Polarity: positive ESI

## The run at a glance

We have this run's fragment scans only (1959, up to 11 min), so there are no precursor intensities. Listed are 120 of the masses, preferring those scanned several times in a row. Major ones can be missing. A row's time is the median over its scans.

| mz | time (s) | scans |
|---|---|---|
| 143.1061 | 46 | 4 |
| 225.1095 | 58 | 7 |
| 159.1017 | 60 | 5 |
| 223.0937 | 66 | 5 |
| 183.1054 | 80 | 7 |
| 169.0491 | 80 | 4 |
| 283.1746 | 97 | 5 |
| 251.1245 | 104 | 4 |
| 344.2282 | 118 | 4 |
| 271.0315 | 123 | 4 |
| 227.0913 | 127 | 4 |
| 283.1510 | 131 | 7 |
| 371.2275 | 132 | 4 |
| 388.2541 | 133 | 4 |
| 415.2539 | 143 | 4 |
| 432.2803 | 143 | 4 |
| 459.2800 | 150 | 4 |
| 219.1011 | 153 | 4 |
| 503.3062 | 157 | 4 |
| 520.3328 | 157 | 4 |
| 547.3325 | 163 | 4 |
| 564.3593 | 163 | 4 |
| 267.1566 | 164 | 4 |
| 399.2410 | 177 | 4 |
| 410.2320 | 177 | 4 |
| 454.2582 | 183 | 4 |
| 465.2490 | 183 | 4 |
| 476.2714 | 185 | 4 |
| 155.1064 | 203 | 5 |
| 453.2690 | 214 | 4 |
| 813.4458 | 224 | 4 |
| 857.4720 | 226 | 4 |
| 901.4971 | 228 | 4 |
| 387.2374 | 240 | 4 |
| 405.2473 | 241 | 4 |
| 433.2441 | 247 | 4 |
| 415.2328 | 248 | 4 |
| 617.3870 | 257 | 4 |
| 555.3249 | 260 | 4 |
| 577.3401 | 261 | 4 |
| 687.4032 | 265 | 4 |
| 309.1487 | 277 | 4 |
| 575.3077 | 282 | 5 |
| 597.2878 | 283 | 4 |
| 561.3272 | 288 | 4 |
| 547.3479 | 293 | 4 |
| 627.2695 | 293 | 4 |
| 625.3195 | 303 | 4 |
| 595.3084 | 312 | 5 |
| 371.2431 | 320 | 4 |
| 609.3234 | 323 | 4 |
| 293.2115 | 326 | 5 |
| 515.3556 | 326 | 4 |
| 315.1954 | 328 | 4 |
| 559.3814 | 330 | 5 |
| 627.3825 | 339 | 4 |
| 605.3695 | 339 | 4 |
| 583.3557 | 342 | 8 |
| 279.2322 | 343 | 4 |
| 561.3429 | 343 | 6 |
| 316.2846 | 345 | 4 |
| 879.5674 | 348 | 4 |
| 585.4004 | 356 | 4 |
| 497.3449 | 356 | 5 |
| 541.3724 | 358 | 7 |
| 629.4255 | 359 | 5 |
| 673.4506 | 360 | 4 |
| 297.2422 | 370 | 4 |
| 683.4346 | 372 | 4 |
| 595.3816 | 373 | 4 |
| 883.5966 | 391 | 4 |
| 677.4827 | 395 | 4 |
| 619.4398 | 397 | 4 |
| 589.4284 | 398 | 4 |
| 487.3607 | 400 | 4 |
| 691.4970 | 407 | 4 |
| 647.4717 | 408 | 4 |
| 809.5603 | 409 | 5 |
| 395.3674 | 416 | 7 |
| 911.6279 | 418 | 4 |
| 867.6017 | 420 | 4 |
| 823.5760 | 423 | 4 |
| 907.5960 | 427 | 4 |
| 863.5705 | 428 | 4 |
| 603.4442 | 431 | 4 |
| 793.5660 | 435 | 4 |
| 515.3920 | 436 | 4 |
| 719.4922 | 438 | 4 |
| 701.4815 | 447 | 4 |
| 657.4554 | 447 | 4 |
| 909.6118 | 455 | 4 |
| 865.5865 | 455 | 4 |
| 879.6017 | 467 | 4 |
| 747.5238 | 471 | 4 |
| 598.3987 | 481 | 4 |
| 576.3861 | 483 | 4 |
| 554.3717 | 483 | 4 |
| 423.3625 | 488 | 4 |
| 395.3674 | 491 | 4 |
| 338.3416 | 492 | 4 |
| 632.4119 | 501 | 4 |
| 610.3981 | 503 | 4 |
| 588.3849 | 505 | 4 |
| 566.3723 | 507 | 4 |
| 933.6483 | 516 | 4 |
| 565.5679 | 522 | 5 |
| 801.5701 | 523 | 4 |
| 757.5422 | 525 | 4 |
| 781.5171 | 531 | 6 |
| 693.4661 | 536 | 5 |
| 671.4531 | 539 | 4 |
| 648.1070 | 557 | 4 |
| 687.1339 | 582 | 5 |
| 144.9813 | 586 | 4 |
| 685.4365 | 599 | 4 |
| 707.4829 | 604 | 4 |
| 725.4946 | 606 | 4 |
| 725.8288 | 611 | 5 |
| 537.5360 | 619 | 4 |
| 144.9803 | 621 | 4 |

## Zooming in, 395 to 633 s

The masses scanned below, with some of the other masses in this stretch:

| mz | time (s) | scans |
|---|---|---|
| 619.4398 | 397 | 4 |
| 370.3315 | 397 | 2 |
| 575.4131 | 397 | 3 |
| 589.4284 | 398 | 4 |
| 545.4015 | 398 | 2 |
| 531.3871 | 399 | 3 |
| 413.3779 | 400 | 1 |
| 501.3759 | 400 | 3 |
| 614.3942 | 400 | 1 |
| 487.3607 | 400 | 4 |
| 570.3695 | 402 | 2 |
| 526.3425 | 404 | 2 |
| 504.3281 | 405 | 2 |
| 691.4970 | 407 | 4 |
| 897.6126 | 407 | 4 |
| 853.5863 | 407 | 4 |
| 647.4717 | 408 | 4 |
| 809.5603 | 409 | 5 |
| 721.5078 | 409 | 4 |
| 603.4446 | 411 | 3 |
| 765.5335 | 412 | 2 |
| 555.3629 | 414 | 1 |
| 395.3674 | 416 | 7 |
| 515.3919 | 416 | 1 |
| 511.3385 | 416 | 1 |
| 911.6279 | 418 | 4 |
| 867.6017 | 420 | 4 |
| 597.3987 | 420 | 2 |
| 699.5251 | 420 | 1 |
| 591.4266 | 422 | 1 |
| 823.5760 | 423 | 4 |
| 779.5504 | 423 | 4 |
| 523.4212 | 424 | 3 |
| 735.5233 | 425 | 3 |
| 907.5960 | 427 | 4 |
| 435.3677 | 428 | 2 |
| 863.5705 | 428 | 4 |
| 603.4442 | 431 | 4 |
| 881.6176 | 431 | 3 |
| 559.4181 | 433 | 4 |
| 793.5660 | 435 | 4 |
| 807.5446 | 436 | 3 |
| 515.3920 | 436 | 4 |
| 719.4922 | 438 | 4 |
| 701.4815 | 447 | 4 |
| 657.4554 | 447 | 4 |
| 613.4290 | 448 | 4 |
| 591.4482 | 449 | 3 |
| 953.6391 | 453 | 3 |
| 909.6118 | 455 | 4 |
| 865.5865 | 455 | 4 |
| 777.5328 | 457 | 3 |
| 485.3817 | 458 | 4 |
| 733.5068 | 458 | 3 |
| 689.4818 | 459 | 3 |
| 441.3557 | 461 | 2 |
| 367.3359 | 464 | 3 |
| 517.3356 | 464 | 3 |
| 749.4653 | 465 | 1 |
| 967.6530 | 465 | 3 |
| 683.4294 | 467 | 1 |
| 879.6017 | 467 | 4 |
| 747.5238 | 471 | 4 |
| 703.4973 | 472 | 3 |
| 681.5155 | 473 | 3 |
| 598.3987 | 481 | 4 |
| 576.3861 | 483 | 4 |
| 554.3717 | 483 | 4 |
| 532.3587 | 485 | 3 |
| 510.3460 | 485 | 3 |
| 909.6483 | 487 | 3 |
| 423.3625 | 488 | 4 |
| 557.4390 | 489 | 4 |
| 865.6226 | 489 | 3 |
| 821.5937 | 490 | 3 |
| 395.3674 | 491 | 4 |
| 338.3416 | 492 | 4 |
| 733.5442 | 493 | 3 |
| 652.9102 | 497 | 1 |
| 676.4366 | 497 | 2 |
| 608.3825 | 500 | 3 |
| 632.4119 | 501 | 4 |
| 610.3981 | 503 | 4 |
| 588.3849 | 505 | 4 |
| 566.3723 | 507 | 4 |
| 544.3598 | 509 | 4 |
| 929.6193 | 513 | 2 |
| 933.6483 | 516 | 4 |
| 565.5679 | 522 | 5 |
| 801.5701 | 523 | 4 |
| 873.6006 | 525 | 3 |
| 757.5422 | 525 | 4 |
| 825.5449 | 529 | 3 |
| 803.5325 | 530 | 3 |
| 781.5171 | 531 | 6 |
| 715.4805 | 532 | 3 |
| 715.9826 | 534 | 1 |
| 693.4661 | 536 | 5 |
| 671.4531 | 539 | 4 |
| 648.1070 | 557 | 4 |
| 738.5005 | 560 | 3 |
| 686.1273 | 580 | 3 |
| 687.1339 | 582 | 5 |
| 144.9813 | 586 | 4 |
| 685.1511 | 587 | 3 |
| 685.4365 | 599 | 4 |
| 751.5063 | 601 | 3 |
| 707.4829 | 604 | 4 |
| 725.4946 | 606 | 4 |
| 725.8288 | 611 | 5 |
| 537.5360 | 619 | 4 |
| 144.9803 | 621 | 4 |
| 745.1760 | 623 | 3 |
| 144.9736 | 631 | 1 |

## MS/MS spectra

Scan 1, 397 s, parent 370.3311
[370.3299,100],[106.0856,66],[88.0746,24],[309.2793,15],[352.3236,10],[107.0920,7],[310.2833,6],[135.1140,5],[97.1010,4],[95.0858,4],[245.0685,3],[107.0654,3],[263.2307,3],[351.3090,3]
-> Composition C22H44NO3+; not identified further. This scan alone may not settle the call. Estimated probability 0.94.
Annotated peaks: 370.3299 C22H44NO3+ (precursor); 309.2793 C20H37O2+; 106.0856 C4H12NO2+; 97.1010 C7H13+; 95.0858 C7H11+; 88.0746 C4H10NO+

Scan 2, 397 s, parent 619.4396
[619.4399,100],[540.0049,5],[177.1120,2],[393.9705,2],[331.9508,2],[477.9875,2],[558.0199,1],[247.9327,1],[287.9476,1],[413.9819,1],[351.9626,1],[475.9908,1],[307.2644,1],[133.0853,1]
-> Composition C31H64NaO10+; not identified further. This ion alone may not settle the call.

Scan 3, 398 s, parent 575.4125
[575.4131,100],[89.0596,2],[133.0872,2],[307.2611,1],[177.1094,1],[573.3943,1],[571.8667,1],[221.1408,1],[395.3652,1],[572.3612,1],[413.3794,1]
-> Tentative composition C29H60NaO9+. This scan alone may not settle the call.

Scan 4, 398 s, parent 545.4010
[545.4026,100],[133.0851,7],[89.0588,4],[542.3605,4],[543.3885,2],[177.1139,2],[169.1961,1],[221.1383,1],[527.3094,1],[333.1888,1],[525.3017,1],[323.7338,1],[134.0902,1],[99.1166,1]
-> Tentative composition C28H58NaO8+. This scan alone may not settle the call.

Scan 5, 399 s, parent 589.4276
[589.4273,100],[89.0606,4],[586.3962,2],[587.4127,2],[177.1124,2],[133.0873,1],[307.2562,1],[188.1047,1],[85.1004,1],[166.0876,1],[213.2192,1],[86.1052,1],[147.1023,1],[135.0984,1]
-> Tentative composition C30H62NaO9+. This scan alone may not settle the call.

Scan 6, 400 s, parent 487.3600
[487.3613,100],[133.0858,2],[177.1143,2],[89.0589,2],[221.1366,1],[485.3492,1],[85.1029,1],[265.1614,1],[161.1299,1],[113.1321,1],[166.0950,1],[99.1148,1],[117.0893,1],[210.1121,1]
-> Tentative composition C25H52NaO7+. This scan alone may not settle the call.

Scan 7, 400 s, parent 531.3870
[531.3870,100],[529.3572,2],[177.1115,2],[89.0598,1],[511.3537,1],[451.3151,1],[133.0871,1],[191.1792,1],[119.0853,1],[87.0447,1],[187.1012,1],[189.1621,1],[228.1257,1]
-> Tentative composition C27H56NaO8+. This scan alone may not settle the call.

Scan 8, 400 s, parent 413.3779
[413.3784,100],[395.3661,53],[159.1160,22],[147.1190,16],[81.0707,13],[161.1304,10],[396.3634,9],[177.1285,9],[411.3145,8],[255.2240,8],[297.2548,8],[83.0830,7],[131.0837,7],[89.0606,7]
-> Composition C29H49O+; not identified further.

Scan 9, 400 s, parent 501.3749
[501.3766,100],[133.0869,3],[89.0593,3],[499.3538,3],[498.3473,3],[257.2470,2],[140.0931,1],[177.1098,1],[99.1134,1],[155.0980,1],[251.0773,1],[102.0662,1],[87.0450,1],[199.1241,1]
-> Tentative composition C26H54NaO7+. This scan alone may not settle the call.

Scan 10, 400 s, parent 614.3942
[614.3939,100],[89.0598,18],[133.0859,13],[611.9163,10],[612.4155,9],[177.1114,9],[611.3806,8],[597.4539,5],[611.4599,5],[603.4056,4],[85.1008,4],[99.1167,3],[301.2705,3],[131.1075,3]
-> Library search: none. Formula: undetermined. Small ions: 133.0859 C6H13O3+, 99.1167 C7H15+, 89.0598 C4H9O2+, 85.1008 C6H13+. Possible markers: 133.0859 (polyethylene glycol unit), 89.0598 (polyethylene glycol unit).

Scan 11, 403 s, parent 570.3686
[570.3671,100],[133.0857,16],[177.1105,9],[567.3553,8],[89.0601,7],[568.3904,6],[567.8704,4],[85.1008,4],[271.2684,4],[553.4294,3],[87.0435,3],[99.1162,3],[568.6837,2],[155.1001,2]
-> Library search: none. Formula: undetermined. Small ions: 133.0857 C6H13O3+, 99.1162 C7H15+, 89.0601 C4H9O2+, 87.0435 C4H7O2+, 85.1008 C6H13+. Possible markers: 133.0857 (polyethylene glycol unit), 89.0601 (polyethylene glycol unit).

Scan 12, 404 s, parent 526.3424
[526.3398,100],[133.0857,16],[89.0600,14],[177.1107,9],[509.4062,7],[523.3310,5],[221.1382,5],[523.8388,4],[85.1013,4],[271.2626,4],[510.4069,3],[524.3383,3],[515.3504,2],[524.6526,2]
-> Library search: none. Formula: undetermined. Small ions: 133.0857 C6H13O3+, 89.0600 C4H9O2+, 85.1013 C6H13+. Possible markers: 133.0857 (polyethylene glycol unit), 89.0600 (polyethylene glycol unit).

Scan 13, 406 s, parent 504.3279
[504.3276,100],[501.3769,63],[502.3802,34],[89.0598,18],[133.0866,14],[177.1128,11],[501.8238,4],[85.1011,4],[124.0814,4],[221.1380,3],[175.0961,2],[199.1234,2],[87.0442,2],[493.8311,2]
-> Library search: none. Formula: undetermined. Small ions: 89.0598 C4H9O2+, 85.1011 C6H13+. Possible markers: 89.0598 (polyethylene glycol unit).

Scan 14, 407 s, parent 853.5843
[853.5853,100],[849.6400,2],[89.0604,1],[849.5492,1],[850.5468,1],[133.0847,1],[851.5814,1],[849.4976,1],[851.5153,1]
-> Tentative composition C42H86NaO15+. This ion alone may not settle the call.

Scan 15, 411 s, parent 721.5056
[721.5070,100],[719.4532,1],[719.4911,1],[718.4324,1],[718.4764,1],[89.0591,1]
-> Tentative composition C36H74NaO12+. This ion alone may not settle the call.

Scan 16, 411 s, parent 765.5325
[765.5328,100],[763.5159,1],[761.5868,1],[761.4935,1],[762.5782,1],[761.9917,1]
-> Tentative composition C38H78NaO13+. This ion alone may not settle the call.

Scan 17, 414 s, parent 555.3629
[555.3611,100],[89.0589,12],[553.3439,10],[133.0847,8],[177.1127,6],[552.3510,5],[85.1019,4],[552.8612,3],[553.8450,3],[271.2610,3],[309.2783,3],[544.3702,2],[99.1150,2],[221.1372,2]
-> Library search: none. Formula: undetermined. Small ions: 89.0589 C4H9O2+. Possible markers: 89.0589 (polyethylene glycol unit).

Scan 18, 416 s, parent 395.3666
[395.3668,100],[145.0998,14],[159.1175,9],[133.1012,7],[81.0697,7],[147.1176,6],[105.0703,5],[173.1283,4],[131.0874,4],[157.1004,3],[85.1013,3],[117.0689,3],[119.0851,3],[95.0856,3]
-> Tentative composition C29H47+. Estimated probability 0.88. Class: Steroids and steroid derivatives.
Annotated peaks: 395.3668 C29H47+ (precursor); 159.1175 C12H15+; 157.1004 C12H13+; 133.1012 C10H13+; 119.0851 C9H11+; 117.0689 C9H9+; 105.0703 C8H9+; 95.0856 C7H11+; 85.1013 C6H13+; 81.0697 C6H9+
Chance of each structure: Ikshusterol, CCC(CCC(C)C1CCC2C3C(O)C=C4CC(O)CCC4(C)C3CCC12C)C(C)C as [M+H-2H2O]+, p=19%; Stigmast-4-ene-3,6-diol, CCC(CCC(C)C1CCC2C3CC(O)C4=CC(O)CCC4(C)C3CCC12C)C(C)C as [M+H-2H2O]+, p=4%; CCC(CCC(C)C1CCC2C3C=CC4=CC=CCC4(C)C3CCC12C)C(C)C as [M+H]+, p=4%; other, p=73%

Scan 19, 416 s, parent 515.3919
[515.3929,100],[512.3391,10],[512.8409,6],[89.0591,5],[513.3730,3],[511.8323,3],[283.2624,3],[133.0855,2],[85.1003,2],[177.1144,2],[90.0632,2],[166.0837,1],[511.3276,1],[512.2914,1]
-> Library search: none. Formula: undetermined. Small ions: 133.0855 C6H13O3+, 89.0591 C4H9O2+, 85.1003 C6H13+. Possible markers: 133.0855 (polyethylene glycol unit), 89.0591 (polyethylene glycol unit).

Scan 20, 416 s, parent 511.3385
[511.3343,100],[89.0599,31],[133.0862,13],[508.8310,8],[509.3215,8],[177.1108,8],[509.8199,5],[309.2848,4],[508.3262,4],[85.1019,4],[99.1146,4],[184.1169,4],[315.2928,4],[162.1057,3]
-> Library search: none. Formula: undetermined. Small ions: 133.0862 C6H13O3+, 89.0599 C4H9O2+. Possible markers: 133.0862 (polyethylene glycol unit), 89.0599 (polyethylene glycol unit).

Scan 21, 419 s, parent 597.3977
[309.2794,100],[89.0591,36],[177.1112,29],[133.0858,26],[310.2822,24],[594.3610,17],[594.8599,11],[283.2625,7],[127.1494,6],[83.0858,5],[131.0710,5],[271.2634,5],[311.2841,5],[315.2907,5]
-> Tentative composition C29H53N6O7+. The call may need more than this one scan. Estimated probability 0.57.
Annotated peaks: 309.2794 C20H37O2+; 283.2625 C18H35O2+; 271.2634 C17H35O2+; 131.0710 C6H11O3+; 83.0858 C6H11+

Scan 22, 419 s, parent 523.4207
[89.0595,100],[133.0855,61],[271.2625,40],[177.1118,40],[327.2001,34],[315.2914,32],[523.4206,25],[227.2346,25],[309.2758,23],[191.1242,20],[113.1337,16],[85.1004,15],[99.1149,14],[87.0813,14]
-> Ion C28H59O8+, likely [M+H]+ of C28H58O8; structure open. This scan alone may not settle the call. Estimated probability 0.73.
Annotated peaks: 523.4206 C28H59O8+ (precursor); 327.2001 C14H31O8+; 271.2625 C17H35O2+; 87.0813 C5H11O+; 85.1004 C6H13+
Chance of each structure for C28H58O8 [M+H]+: CCCCCCCCCCCCCCOCCOCCOCCOCCOCCOCCOCCO, p=28%; other, p=72%

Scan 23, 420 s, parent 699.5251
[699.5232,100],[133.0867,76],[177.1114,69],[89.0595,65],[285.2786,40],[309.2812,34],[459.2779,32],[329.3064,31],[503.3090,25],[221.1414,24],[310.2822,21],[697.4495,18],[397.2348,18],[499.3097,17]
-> Tentative composition C36H75O12+. This scan alone may not settle the call.

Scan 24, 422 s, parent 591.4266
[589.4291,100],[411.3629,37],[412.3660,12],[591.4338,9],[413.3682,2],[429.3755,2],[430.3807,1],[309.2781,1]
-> Ion C35H59O7+, likely [M+H]+ of C35H58O7; structure open. Some main peaks are unassigned, so the spectrum may be mixed.

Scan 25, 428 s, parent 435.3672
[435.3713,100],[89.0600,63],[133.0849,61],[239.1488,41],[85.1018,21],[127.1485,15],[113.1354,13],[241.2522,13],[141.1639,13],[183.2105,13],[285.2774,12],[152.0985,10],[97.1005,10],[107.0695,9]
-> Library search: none. Formula: undetermined. Small ions: 141.1639 C10H21+, 127.1485 C9H19+, 107.0695 C4H11O3+, 97.1005 C7H13+, 89.0600 C4H9O2+. Possible markers: 89.0600 (polyethylene glycol unit).

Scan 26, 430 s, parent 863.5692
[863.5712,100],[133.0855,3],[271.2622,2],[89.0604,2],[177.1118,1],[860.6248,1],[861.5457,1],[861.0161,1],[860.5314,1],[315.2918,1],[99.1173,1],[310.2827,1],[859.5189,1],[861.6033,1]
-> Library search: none. Formula: undetermined. Small ions: 133.0855 C6H13O3+, 99.1173 C7H15+. Possible markers: 133.0855 (polyethylene glycol unit).

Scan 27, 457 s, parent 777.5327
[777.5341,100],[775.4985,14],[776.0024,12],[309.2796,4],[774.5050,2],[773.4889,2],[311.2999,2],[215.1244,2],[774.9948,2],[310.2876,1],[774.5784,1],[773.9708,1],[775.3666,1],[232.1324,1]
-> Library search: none. Formula: undetermined.

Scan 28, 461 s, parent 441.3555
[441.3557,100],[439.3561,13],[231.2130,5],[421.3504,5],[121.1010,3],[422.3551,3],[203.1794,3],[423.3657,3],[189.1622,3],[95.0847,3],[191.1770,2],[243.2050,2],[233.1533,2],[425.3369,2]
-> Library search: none. Formula: undetermined. Small ions: 121.1010 C9H13+, 95.0847 C7H11+.

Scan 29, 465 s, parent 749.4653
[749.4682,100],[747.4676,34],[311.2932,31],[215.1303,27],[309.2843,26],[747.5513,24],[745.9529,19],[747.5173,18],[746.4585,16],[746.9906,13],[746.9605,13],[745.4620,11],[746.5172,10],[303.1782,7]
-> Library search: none. Formula: undetermined.

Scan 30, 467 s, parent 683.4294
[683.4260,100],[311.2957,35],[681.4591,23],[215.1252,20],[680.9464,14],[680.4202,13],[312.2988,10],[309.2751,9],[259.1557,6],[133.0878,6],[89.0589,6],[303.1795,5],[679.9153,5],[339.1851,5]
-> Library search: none. Formula: undetermined. Small ions: 89.0589 C4H9O2+. Possible markers: 89.0589 (polyethylene glycol unit).

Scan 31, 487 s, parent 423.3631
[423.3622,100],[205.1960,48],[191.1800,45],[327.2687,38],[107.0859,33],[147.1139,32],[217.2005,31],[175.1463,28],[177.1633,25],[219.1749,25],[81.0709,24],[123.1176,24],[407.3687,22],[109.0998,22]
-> Tentative composition C30H47O+.

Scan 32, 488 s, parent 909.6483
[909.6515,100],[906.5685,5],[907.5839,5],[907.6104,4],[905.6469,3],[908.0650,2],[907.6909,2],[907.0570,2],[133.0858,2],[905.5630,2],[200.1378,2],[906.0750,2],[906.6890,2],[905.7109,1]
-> Tentative composition C46H94NaO15+. This ion alone may not settle the call.

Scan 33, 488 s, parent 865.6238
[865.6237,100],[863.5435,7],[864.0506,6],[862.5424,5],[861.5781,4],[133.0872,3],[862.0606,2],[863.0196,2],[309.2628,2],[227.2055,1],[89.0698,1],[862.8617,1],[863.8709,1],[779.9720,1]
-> Tentative composition C44H90NaO14+. This ion alone may not settle the call.

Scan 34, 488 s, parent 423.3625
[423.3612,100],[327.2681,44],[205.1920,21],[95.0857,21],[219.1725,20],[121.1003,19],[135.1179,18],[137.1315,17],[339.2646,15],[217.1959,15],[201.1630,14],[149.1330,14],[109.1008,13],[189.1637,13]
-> Composition C30H47O+; not identified further. This scan alone may not settle the call.

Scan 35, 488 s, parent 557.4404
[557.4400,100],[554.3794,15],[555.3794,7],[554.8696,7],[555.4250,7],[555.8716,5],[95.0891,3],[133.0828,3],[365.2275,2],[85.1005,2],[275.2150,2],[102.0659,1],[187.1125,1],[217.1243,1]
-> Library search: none. Formula: undetermined. Small ions: 102.0659 C3H8N3O+, 85.1005 C6H13+.

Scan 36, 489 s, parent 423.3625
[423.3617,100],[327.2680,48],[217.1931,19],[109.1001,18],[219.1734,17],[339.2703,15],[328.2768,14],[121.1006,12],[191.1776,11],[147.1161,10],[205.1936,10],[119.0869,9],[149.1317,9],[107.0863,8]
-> Ion C30H47O+, likely [M+H]+ of C30H46O; structure open. Estimated probability 0.82.
Annotated peaks: 423.3617 C30H47O+ (precursor); 328.2768 C23H36O+•; 327.2680 C23H35O+; 219.1734 C15H23O+; 149.1317 C11H17+; 147.1161 C11H15+; 121.1006 C9H13+; 109.1001 C8H13+; 107.0863 C8H11+

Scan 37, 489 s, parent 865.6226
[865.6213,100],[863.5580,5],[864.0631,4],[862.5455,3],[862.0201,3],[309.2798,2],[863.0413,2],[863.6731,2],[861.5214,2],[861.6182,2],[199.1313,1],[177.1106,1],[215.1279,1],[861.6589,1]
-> Tentative composition C44H90NaO14+. This ion alone may not settle the call.

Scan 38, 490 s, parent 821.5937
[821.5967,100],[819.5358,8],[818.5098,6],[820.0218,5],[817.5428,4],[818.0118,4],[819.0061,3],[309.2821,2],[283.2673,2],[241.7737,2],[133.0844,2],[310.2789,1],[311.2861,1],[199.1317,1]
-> Tentative composition C42H86NaO13+. This ion alone may not settle the call.

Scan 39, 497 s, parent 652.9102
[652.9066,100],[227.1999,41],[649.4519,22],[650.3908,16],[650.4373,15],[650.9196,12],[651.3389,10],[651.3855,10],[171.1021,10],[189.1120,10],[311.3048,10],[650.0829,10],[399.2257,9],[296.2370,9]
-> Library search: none. Formula: undetermined. Small ions: 171.1021 C9H15O3+.

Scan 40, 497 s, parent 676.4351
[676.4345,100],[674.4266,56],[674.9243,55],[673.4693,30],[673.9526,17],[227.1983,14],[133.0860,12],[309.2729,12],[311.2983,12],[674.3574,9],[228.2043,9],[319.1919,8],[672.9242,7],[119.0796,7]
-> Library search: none. Formula: undetermined. Small ions: 133.0860 C6H13O3+. Possible markers: 133.0860 (polyethylene glycol unit).

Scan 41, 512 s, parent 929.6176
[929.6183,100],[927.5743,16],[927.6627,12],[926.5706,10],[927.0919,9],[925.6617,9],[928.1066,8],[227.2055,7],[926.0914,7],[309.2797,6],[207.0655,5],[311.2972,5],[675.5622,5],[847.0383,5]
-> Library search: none. Formula: undetermined.

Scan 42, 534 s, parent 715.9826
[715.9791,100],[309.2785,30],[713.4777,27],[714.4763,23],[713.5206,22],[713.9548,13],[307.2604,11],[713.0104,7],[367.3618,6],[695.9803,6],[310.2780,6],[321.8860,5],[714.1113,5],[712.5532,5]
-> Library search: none. Formula: undetermined.

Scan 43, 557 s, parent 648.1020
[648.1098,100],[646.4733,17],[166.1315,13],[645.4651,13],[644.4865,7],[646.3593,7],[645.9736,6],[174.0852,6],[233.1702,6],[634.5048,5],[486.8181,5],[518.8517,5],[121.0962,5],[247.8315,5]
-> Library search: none. Formula: undetermined. Small ions: 121.0962 C4H13N2O2+.

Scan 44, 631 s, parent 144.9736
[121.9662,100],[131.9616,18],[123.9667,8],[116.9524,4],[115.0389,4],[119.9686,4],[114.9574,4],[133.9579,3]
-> Likely inorganic or metal-containing ion. Estimated probability 0.80.

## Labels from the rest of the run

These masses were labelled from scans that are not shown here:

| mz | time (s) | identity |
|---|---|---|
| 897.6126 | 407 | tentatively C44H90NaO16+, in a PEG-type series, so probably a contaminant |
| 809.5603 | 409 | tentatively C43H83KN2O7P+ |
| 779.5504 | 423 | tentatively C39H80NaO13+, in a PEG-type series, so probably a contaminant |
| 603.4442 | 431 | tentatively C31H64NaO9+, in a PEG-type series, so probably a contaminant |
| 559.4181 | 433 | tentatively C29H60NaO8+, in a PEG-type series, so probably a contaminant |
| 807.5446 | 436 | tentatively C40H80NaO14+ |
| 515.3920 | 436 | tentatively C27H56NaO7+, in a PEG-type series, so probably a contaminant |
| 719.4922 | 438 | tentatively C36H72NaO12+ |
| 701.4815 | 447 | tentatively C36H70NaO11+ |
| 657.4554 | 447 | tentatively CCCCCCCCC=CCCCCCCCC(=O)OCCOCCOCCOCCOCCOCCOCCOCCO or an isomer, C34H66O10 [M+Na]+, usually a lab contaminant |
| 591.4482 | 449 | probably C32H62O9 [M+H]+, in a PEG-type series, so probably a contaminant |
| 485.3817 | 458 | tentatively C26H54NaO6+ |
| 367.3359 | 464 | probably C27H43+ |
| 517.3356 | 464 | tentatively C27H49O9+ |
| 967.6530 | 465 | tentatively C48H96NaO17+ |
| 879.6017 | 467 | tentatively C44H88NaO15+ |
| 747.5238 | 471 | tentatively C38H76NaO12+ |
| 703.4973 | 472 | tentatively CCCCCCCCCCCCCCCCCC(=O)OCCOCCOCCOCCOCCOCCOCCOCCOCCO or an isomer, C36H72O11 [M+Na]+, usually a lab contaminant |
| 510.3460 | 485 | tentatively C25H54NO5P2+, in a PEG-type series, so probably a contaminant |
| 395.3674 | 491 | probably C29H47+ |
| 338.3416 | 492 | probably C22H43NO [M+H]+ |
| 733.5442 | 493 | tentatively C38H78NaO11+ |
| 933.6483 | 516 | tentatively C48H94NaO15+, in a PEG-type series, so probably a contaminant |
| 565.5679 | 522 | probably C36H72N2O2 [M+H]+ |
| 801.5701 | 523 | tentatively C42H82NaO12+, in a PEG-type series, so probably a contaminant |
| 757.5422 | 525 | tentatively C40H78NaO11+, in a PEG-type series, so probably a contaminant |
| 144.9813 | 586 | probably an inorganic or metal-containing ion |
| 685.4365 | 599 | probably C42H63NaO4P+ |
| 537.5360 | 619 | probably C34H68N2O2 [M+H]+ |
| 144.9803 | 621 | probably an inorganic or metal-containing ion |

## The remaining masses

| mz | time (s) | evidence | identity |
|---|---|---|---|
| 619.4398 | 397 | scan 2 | probably C31H64NaO10+ |
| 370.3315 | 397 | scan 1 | probably C22H44NO3+ |
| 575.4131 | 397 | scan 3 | tentatively C29H60NaO9+ |
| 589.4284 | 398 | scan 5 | tentatively C30H62NaO9+, in a PEG-type series, so probably a contaminant |
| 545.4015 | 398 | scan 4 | tentatively C28H58NaO8+, in a PEG-type series, so probably a contaminant |
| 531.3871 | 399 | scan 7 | tentatively C27H56NaO8+ |
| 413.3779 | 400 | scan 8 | probably C29H49O+ |
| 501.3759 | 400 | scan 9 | tentatively C26H54NaO7+, in a PEG-type series, so probably a contaminant |
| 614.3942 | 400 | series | probably an ethoxylated polymer, one of a series with steps of C2H4O |
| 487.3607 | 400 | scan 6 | tentatively C25H52NaO7+ |
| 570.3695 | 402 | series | probably an ethoxylated polymer, one of a series with steps of C2H4O |
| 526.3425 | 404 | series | probably an ethoxylated polymer, one of a series with steps of C2H4O |
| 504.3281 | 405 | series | probably an ethoxylated polymer, one of a series with steps of C2H4O |
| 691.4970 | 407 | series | probably an ethoxylated polymer, one of a series with steps of C2H4O |
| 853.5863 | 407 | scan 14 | tentatively C42H86NaO15+, in a PEG-type series, so probably a contaminant |
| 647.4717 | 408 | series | probably an ethoxylated polymer, one of a series with steps of C2H4O |
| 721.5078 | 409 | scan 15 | tentatively C36H74NaO12+, in a PEG-type series, so probably a contaminant |
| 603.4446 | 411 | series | probably an ethoxylated polymer, one of a series with steps of C2H4O |
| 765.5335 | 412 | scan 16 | tentatively C38H78NaO13+, in a PEG-type series, so probably a contaminant |
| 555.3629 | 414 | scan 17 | unlabelled |
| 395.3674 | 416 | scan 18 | tentatively C29H47+ |
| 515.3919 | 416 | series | probably an ethoxylated polymer, one of a series with steps of C2H4O |
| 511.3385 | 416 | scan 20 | unlabelled |
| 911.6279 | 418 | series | probably an ethoxylated polymer, one of a series with steps of C2H4O |
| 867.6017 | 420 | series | probably an ethoxylated polymer, one of a series with steps of C2H4O |
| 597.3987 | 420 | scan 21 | tentatively C29H53N6O7+ |
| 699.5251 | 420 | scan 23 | tentatively C36H75O12+ |
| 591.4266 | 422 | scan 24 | probably C35H58O7 [M+H]+ (the spectrum may be mixed) |
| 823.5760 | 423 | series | probably an ethoxylated polymer, one of a series with steps of C2H4O |
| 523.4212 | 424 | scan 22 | probably C28H58O8 [M+H]+, in a PEG-type series, so probably a contaminant |
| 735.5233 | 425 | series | probably an ethoxylated polymer, one of a series with steps of C2H4O |
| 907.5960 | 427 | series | probably an ethoxylated polymer, one of a series with steps of C2H4O |
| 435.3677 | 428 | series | probably an ethoxylated polymer, one of a series with steps of C2H4O |
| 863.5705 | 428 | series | probably an ethoxylated polymer, one of a series with steps of C2H4O |
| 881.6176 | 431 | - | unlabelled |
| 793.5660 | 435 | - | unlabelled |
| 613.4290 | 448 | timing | probably [M+Na]+ of the molecule that gives 591.4482 (C32H62O9), in a PEG-type series, so probably a contaminant |
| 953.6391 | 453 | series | probably an ethoxylated polymer, one of a series with steps of C2H4O |
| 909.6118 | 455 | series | probably an ethoxylated polymer, one of a series with steps of C2H4O |
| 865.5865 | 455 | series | probably an ethoxylated polymer, one of a series with steps of C2H4O |
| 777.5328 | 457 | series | probably an ethoxylated polymer, one of a series with steps of C2H4O |
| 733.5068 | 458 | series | probably an ethoxylated polymer, one of a series with steps of C2H4O |
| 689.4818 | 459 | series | probably an ethoxylated polymer, one of a series with steps of C2H4O |
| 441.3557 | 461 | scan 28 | unlabelled |
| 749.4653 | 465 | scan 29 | unlabelled |
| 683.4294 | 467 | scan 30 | unlabelled |
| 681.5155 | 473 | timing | probably [M+H]+ of the molecule that gives 703.4973 (C36H72O11), usually a lab contaminant |
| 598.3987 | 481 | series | probably an ethoxylated polymer, one of a series with steps of C2H4O |
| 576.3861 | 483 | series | probably an ethoxylated polymer, one of a series with steps of C2H4O |
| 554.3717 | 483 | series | probably an ethoxylated polymer, one of a series with steps of C2H4O |
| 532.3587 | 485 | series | probably an ethoxylated polymer, one of a series with steps of C2H4O |
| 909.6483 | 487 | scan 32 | tentatively C46H94NaO15+ |
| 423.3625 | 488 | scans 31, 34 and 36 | probably C30H46O [M+H]+ |
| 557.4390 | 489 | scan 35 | unlabelled |
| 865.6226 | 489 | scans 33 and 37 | tentatively C44H90NaO14+ |
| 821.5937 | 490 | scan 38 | tentatively C42H86NaO13+ |
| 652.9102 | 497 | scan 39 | unlabelled |
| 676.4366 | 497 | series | probably an ethoxylated polymer, one of a series with steps of C2H4O |
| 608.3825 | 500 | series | probably an ethoxylated polymer, one of a series with steps of C2H4O |
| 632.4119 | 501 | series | probably an ethoxylated polymer, one of a series with steps of C2H4O |
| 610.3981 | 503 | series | probably an ethoxylated polymer, one of a series with steps of C2H4O |
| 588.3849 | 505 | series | probably an ethoxylated polymer, one of a series with steps of C2H4O |
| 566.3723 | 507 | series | probably an ethoxylated polymer, one of a series with steps of C2H4O |
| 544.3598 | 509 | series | probably an ethoxylated polymer, one of a series with steps of C2H4O |
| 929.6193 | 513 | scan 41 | unlabelled |
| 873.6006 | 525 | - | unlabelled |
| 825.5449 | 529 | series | probably an ethoxylated polymer, one of a series with steps of C2H4O |
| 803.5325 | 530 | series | probably an ethoxylated polymer, one of a series with steps of C2H4O |
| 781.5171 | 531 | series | probably an ethoxylated polymer, one of a series with steps of C2H4O |
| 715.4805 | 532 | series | probably an ethoxylated polymer, one of a series with steps of C2H4O |
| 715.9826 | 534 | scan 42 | unlabelled |
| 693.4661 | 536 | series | probably an ethoxylated polymer, one of a series with steps of C2H4O |
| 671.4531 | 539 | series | probably an ethoxylated polymer, one of a series with steps of C2H4O |
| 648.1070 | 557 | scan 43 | unlabelled |
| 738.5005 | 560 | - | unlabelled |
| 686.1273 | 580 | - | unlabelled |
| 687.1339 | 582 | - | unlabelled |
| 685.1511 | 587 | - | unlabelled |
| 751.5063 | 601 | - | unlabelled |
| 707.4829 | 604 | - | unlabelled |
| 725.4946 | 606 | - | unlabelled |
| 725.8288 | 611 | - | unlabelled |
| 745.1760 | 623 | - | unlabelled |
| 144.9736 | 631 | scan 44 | probably an inorganic or metal-containing ion |

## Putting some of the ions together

- At 449 s, 2 masses probably come from one molecule, C32H62O9, in a PEG-type series, so probably a contaminant: 591.4482 [M+H]+ and 613.4290 [M+Na]+.
- At 472 s, 2 masses probably come from one molecule, tentatively CCCCCCCCCCCCCCCCCC(=O)OCCOCCOCCOCCOCCOCCOCCOCCOCCO or an isomer (C36H72O11), usually a lab contaminant: 703.4973 [M+Na]+ and 681.5155 [M+H]+.